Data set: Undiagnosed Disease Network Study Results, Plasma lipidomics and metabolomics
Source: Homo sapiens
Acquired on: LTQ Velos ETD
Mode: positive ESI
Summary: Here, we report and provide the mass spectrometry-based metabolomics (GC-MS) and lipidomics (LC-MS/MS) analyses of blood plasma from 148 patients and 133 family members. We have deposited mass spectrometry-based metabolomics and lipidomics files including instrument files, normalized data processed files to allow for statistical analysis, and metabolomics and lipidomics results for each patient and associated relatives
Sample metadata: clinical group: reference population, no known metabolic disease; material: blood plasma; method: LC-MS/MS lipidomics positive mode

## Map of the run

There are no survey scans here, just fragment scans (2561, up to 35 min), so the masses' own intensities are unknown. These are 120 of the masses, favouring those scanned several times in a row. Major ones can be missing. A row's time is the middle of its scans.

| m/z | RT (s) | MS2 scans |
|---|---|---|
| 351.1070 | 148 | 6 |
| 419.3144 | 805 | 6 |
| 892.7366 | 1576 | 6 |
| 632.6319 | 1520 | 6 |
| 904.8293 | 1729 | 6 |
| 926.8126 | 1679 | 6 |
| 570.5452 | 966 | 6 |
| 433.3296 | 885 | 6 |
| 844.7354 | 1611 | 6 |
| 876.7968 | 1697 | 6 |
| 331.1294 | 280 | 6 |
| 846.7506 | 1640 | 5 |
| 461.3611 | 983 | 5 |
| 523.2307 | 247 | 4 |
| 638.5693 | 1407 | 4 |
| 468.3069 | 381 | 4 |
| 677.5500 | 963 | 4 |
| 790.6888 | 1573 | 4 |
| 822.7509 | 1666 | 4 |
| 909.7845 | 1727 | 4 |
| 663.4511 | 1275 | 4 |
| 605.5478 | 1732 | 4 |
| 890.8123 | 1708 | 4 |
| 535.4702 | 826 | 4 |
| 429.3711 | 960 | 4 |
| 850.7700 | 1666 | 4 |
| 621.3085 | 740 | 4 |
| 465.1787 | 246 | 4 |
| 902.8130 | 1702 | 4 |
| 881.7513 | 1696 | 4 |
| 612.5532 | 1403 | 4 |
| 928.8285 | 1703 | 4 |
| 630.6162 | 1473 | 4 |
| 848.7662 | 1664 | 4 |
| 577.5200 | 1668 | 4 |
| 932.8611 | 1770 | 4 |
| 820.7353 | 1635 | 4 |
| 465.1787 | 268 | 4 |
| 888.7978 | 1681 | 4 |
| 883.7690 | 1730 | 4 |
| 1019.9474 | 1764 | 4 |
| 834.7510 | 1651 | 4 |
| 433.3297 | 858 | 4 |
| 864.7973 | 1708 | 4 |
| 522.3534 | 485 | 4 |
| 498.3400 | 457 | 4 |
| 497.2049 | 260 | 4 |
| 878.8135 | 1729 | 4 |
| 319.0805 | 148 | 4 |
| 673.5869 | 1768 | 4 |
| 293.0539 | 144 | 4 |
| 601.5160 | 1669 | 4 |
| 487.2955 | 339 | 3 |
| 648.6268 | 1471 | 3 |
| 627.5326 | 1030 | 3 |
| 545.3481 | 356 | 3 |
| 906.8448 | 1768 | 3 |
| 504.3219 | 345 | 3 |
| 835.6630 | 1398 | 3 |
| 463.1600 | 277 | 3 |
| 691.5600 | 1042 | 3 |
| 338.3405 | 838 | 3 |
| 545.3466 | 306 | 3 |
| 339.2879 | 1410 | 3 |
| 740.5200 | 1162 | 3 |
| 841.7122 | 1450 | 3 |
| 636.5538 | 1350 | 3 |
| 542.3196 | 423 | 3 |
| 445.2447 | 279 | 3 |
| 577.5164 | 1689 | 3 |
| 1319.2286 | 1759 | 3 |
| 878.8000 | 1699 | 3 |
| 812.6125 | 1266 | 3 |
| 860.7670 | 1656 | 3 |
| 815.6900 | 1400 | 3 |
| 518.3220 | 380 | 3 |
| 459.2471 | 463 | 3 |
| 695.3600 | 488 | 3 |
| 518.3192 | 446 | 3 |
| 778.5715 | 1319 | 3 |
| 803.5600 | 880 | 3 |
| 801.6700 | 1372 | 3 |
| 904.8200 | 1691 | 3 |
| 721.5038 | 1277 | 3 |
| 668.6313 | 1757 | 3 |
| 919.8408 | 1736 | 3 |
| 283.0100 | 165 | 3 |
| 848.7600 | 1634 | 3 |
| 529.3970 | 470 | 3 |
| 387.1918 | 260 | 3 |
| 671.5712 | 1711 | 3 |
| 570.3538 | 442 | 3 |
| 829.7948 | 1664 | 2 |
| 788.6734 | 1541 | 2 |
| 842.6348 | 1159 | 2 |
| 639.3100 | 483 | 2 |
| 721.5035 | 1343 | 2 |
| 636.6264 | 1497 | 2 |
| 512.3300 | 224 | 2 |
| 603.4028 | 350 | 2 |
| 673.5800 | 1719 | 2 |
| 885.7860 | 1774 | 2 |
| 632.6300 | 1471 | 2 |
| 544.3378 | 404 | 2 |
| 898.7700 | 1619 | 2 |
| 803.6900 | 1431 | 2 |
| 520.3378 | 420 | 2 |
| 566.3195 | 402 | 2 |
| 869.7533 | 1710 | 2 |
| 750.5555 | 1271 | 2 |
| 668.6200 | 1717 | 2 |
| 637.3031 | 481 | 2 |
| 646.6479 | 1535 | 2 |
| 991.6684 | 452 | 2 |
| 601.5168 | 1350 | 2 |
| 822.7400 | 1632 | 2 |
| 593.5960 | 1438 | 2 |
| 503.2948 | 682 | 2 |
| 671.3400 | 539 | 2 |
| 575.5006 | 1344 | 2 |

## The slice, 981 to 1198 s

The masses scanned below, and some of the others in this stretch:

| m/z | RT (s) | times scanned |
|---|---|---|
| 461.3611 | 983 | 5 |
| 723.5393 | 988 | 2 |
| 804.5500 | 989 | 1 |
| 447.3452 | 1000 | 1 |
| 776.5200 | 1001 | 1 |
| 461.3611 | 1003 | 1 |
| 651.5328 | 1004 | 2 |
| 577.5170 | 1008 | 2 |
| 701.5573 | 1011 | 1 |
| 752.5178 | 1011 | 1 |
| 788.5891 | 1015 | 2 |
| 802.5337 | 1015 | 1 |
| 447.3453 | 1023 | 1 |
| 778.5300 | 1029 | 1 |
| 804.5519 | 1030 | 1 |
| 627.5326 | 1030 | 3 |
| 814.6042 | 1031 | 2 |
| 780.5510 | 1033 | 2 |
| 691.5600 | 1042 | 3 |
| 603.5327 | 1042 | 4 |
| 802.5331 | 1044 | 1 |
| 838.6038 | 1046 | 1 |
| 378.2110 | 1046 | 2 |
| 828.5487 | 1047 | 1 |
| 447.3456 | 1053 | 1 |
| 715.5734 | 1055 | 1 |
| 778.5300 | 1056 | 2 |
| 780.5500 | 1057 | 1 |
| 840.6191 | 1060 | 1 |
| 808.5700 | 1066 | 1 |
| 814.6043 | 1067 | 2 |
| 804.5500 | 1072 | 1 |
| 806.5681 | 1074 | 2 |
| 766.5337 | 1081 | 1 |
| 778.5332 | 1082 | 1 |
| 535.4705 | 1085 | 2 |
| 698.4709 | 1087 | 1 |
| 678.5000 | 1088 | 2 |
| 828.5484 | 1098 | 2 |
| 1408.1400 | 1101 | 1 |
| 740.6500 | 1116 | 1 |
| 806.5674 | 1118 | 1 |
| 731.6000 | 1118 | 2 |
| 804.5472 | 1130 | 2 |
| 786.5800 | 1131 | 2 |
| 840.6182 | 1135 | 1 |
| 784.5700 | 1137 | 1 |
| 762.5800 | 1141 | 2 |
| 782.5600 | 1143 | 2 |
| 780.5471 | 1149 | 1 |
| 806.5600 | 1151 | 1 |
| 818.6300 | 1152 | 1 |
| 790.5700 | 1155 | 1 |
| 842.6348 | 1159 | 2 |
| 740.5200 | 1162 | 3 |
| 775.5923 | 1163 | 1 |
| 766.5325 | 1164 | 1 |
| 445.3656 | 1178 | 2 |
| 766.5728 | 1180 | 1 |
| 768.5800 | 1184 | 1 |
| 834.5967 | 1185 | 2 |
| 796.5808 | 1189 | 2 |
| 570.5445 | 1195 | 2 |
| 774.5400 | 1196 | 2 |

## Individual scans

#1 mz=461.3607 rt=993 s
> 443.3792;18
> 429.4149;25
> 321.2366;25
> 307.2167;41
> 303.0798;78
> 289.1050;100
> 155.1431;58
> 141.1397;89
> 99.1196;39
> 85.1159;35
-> Best ion formula, uncertain: C29H49O4+. A better scan would help confirm this. Some main peaks are unassigned, so the spectrum may be mixed.

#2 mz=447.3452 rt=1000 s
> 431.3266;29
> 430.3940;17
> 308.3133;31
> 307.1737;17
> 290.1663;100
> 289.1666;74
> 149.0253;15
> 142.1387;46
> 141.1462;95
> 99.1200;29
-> Best ion formula, uncertain: C28H47O4+. Some main peaks are unassigned, so the spectrum may be mixed.

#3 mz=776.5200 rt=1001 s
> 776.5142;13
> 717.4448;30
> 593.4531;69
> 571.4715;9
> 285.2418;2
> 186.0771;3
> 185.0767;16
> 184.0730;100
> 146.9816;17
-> The ion is C42H76NNaO8P+. Likely class: Glycerophospholipids.
Peak formulas, by exact mass: m/z 146.9816 C2H5NaO4P+; m/z 571.4715 C37H63O4+; m/z 717.4448 C39H67NaO8P+; m/z 776.5142 precursor

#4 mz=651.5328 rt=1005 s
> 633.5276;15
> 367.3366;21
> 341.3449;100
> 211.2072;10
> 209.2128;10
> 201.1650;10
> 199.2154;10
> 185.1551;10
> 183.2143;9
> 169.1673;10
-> The ion is C43H71O4+. A better scan would help confirm this.

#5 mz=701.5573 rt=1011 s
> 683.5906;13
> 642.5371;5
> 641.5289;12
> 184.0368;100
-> Likely the lipid SM 34:2;O2 (C39H77N2O6P, [M+H]+). A better scan would help confirm this.
Peak formulas, by exact mass: m/z 184.0368 C4H11NO5P+

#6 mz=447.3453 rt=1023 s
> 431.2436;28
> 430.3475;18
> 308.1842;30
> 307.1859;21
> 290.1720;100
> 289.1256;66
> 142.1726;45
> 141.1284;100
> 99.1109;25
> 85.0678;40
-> Best ion formula, uncertain: C28H47O4+. A better scan would help confirm this. Some main peaks are unassigned, so the spectrum may be mixed.

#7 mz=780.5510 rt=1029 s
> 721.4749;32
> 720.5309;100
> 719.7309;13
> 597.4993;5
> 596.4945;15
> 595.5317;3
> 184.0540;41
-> Likely the lipid PC 36:5 (C44H78NO8P, [M+H]+).
Peak formulas, by exact mass: m/z 720.5309 C42H75NO6P+

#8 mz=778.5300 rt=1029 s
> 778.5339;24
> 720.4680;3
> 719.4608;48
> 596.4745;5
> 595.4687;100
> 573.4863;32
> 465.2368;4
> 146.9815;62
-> Best ion formula, uncertain: C42H78NNaO8P+. Likely class: Glycerophospholipids.
Peak formulas, by exact mass: m/z 146.9815 C2H5NaO4P+; m/z 573.4863 C37H65O4+; m/z 719.4608 C39H69NaO8P+; m/z 778.5339 precursor

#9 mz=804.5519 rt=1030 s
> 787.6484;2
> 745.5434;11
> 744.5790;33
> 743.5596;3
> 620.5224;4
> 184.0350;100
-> Best ion formula, uncertain: C46H79NO8P+. A better scan would help confirm this.

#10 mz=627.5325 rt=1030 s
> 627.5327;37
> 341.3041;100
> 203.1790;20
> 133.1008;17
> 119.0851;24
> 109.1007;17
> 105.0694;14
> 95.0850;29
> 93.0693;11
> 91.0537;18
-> Best ion formula, uncertain: C41H71O4+.
Peak formulas, by exact mass: m/z 91.0537 C7H7+; m/z 93.0693 C7H9+; m/z 95.0850 C7H11+; m/z 105.0694 C8H9+; m/z 109.1007 C8H13+; m/z 119.0851 C9H11+; m/z 133.1008 C10H13+; m/z 203.1790 C15H23+; m/z 341.3041 C21H41O3+; m/z 627.5327 precursor

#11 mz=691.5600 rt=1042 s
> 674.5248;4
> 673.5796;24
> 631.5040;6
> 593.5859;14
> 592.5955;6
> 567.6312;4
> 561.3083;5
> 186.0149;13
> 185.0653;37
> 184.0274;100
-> Losses from the precursor: H3PO4 to 593.5859. Formula candidates: C39H80O7P+ 0.48. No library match.

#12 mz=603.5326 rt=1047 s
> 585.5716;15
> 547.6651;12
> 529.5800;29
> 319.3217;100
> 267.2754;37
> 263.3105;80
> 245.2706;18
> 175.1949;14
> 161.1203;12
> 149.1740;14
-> The ion is C39H71O4+. A better scan would help confirm this.

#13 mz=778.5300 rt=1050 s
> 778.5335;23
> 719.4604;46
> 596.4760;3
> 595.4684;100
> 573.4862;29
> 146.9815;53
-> Best ion formula, uncertain: C42H78NNaO8P+. Likely class: Glycerophospholipids.
Peak formulas, by exact mass: m/z 146.9815 C2H5NaO4P+; m/z 573.4862 C37H65O4+; m/z 719.4604 C39H69NaO8P+; m/z 778.5335 precursor

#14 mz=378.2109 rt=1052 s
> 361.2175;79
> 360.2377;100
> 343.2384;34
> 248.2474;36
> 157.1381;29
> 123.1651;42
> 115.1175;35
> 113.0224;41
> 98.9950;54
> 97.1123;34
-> Best ion formula, uncertain: C17H32NO8+. A better scan would help confirm this.

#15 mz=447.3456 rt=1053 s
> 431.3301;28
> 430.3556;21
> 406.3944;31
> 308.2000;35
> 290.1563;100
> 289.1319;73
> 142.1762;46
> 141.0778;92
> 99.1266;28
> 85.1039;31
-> Best ion formula, uncertain: C28H47O4+. A better scan would help confirm this. Some main peaks are unassigned, so the spectrum may be mixed.

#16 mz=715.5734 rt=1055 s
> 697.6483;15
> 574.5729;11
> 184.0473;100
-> The ion is C40H80N2O6P+. A better scan would help confirm this.

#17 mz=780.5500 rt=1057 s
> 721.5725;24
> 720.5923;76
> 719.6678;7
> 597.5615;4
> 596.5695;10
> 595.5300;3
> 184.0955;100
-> Likely the lipid PC 36:5 (C44H78NO8P, [M+H]+). Some main peaks are unassigned, so the spectrum may be mixed.

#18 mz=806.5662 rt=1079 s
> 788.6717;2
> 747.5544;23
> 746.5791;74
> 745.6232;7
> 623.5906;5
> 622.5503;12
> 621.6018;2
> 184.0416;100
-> Best ion formula, uncertain: C46H81NO8P+.

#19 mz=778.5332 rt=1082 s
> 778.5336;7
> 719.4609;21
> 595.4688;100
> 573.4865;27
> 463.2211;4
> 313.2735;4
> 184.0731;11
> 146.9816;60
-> Best ion formula, uncertain: C42H78NNaO8P+. Likely class: Glycerophospholipids.
Peak formulas, by exact mass: m/z 146.9816 C2H5NaO4P+; m/z 313.2735 C19H37O3+; m/z 463.2211 C23H37NaO6P+; m/z 573.4865 C37H65O4+; m/z 719.4609 C39H69NaO8P+; m/z 778.5336 precursor

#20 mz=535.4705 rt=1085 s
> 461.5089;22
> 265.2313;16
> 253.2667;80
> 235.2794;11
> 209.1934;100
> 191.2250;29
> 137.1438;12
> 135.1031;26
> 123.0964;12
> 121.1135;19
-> The ion is C34H63O4+. A better scan would help confirm this.

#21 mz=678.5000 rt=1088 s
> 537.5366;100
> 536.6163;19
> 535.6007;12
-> Likely inorganic or metal-containing ion.

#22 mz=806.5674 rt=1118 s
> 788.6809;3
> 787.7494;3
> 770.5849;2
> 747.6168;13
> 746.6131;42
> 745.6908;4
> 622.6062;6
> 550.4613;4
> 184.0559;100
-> Best ion formula, uncertain: C46H81NO8P+. A better scan would help confirm this.

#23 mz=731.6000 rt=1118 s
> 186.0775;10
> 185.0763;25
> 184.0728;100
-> [M+H]+ of SM 36:1;O2, C41H83N2O6P (rule-based lipid annotation).
Peak formulas, by exact mass: m/z 184.0728 C5H15NO4P+

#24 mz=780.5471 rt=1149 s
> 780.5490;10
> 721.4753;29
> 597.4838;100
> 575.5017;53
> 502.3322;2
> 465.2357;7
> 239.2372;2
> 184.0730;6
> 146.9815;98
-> Ion C42H80NNaO8P+, likely [M+Na]+ of C42H80NO8P; structure open. Likely class: Glycerophospholipids.
Peak formulas, by exact mass: m/z 146.9815 C2H5NaO4P+; m/z 465.2357 C23H39NaO6P+; m/z 575.5017 C37H67O4+; m/z 721.4753 C39H71NaO8P+; m/z 780.5490 precursor

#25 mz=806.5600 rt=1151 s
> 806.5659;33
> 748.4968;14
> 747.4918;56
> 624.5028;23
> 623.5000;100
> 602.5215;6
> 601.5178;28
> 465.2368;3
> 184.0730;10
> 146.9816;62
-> Best ion formula, uncertain: C44H82NNaO8P+. Likely class: Glycerophospholipids.
Peak formulas, by exact mass: m/z 146.9816 C2H5NaO4P+; m/z 601.5178 C39H69O4+; m/z 747.4918 C41H73NaO8P+; m/z 806.5659 precursor

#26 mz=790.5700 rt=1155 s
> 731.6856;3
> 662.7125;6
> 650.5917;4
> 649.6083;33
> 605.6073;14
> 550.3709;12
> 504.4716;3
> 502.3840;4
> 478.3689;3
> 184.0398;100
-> Best ion formula, uncertain: C46H81NO7P+. A better scan would help confirm this.

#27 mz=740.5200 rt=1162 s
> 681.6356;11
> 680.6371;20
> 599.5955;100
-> The ion is C41H75NO8P+. A better scan would help confirm this. Some main peaks are unassigned, so the spectrum may be mixed.

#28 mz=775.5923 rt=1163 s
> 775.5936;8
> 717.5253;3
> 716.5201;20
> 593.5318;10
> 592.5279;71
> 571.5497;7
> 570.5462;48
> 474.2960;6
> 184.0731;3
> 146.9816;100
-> Best ion formula, uncertain: C42H84N2O8P+. Likely class: Glycerophospholipids. A better scan would help confirm this.
Peak formulas, by exact mass: m/z 474.2960 C24H45NO6P+; m/z 592.5279 C37H70NO4+; m/z 716.5201 C39H75NO8P+; m/z 775.5936 precursor

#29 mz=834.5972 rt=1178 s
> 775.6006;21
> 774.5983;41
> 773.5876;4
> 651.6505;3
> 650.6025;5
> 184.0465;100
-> Best ion formula, uncertain: C48H85NO8P+.

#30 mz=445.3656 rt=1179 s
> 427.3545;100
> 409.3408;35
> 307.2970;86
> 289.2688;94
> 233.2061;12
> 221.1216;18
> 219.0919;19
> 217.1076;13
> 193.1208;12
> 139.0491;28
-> Ion C29H49O3+, likely [M+H]+ of C29H48O3; structure open.

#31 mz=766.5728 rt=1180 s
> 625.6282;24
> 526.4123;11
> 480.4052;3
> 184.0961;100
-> A weak lead: PC 36:3, C44H82NO8P, [M+H-H2O]+. A better scan would help confirm this.
Peak formulas, by exact mass: m/z 184.0961 C9H14NO3+

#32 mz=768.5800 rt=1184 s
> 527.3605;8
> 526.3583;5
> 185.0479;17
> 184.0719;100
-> Best ion formula, uncertain: C44H81NO7P+. The selected precursor is its M+2 isotope peak.

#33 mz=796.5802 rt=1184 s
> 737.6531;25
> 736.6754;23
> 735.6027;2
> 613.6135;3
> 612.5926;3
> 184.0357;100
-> Ion C45H83NO8P+, likely [M+H]+ of C45H82NO8P; structure open. Likely class: Glycerophospholipids.
Peak formulas, by exact mass: m/z 184.0357 C4H11NO5P+

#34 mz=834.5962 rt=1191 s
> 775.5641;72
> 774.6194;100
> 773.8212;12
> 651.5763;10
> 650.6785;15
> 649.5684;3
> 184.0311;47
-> Best ion formula, uncertain: C48H85NO8P+. A better scan would help confirm this.
Peak formulas, by exact mass: m/z 775.5641 C46H80O7P+

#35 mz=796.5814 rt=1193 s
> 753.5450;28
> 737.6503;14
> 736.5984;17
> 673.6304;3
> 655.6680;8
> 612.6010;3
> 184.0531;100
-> Best ion formula, uncertain: C45H83NO8P+. A better scan would help confirm this.

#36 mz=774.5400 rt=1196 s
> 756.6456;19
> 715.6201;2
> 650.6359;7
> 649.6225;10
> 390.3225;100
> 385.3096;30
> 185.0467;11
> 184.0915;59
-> Best ion formula, uncertain: C45H77NO7P+. A better scan would help confirm this.

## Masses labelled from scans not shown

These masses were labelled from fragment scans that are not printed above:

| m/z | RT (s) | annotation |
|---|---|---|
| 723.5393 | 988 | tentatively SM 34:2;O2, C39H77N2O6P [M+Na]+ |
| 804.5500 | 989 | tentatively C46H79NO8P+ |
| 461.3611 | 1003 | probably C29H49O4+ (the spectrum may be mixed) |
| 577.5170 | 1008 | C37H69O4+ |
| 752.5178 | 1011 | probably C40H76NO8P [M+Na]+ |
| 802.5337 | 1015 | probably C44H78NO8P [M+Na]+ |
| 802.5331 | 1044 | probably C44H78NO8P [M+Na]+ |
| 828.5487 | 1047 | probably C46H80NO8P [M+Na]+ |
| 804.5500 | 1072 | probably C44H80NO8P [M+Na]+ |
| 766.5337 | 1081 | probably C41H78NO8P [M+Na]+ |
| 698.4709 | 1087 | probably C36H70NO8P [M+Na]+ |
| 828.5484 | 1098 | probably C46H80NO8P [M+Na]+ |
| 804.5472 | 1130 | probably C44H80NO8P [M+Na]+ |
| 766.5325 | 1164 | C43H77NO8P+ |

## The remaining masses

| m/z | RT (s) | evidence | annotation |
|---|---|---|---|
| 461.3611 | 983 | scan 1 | tentatively C29H49O4+ (the spectrum may be mixed) |
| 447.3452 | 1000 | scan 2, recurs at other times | tentatively C28H47O4+ (the spectrum may be mixed) (perhaps background, or a peak's tail) |
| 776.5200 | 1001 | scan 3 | C42H76NNaO8P+ |
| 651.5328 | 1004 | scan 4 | probably C43H71O4+ |
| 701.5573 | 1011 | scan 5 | likely SM 34:2;O2, C39H77N2O6P [M+H]+ |
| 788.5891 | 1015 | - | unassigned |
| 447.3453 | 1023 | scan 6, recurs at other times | tentatively C28H47O4+ (the spectrum may be mixed) (perhaps background, or a peak's tail) |
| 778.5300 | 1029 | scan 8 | tentatively C42H78NNaO8P+ |
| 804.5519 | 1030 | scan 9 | tentatively C46H79NO8P+ |
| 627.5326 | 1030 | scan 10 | tentatively C41H71O4+ |
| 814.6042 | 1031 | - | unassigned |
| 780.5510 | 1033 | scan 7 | likely PC 36:5, C44H78NO8P [M+H]+ |
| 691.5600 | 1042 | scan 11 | unassigned |
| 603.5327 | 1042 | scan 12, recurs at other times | probably C39H71O4+ (perhaps background, or a peak's tail) |
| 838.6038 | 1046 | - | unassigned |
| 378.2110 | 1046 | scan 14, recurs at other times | tentatively C17H32NO8+ (perhaps background, or a peak's tail) |
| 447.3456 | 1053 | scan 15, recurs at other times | tentatively C28H47O4+ (the spectrum may be mixed) (perhaps background, or a peak's tail) |
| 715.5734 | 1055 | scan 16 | probably C40H80N2O6P+ |
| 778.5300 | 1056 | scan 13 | tentatively C42H78NNaO8P+ |
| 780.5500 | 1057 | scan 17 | likely PC 36:5, C44H78NO8P [M+H]+ (the spectrum may be mixed) |
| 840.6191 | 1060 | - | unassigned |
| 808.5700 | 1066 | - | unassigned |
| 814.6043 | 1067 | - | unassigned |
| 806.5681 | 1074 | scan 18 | tentatively C46H81NO8P+ |
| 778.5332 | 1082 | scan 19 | tentatively C42H78NNaO8P+ |
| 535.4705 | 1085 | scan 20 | probably C34H63O4+ |
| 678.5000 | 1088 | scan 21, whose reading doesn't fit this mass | unassigned |
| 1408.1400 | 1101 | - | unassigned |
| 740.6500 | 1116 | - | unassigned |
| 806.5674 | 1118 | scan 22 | tentatively C46H81NO8P+ |
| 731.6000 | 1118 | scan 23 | SM 36:1;O2, C41H83N2O6P [M+H]+ |
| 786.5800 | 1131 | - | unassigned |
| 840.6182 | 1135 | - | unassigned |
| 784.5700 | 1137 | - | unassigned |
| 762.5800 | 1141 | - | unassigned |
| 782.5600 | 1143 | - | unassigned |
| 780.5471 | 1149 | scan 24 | probably C42H80NO8P [M+Na]+ |
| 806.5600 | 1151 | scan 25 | tentatively C44H82NNaO8P+ |
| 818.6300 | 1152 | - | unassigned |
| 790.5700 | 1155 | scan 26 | tentatively C46H81NO7P+ |
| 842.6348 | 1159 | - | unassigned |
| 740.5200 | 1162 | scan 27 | probably C41H75NO8P+ (the spectrum may be mixed) |
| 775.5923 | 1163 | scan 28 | tentatively C42H84N2O8P+ |
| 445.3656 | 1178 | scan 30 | probably C29H48O3 [M+H]+ |
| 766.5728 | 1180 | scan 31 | tentatively PC 36:3, C44H82NO8P [M+H-H2O]+ |
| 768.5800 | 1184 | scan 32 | perhaps an isotope peak of C44H81NO7P+ |
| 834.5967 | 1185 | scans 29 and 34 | tentatively C48H85NO8P+ |
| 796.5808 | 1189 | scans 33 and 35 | probably C45H82NO8P [M+H]+ |
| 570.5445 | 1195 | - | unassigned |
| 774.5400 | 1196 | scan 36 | tentatively C45H77NO7P+ |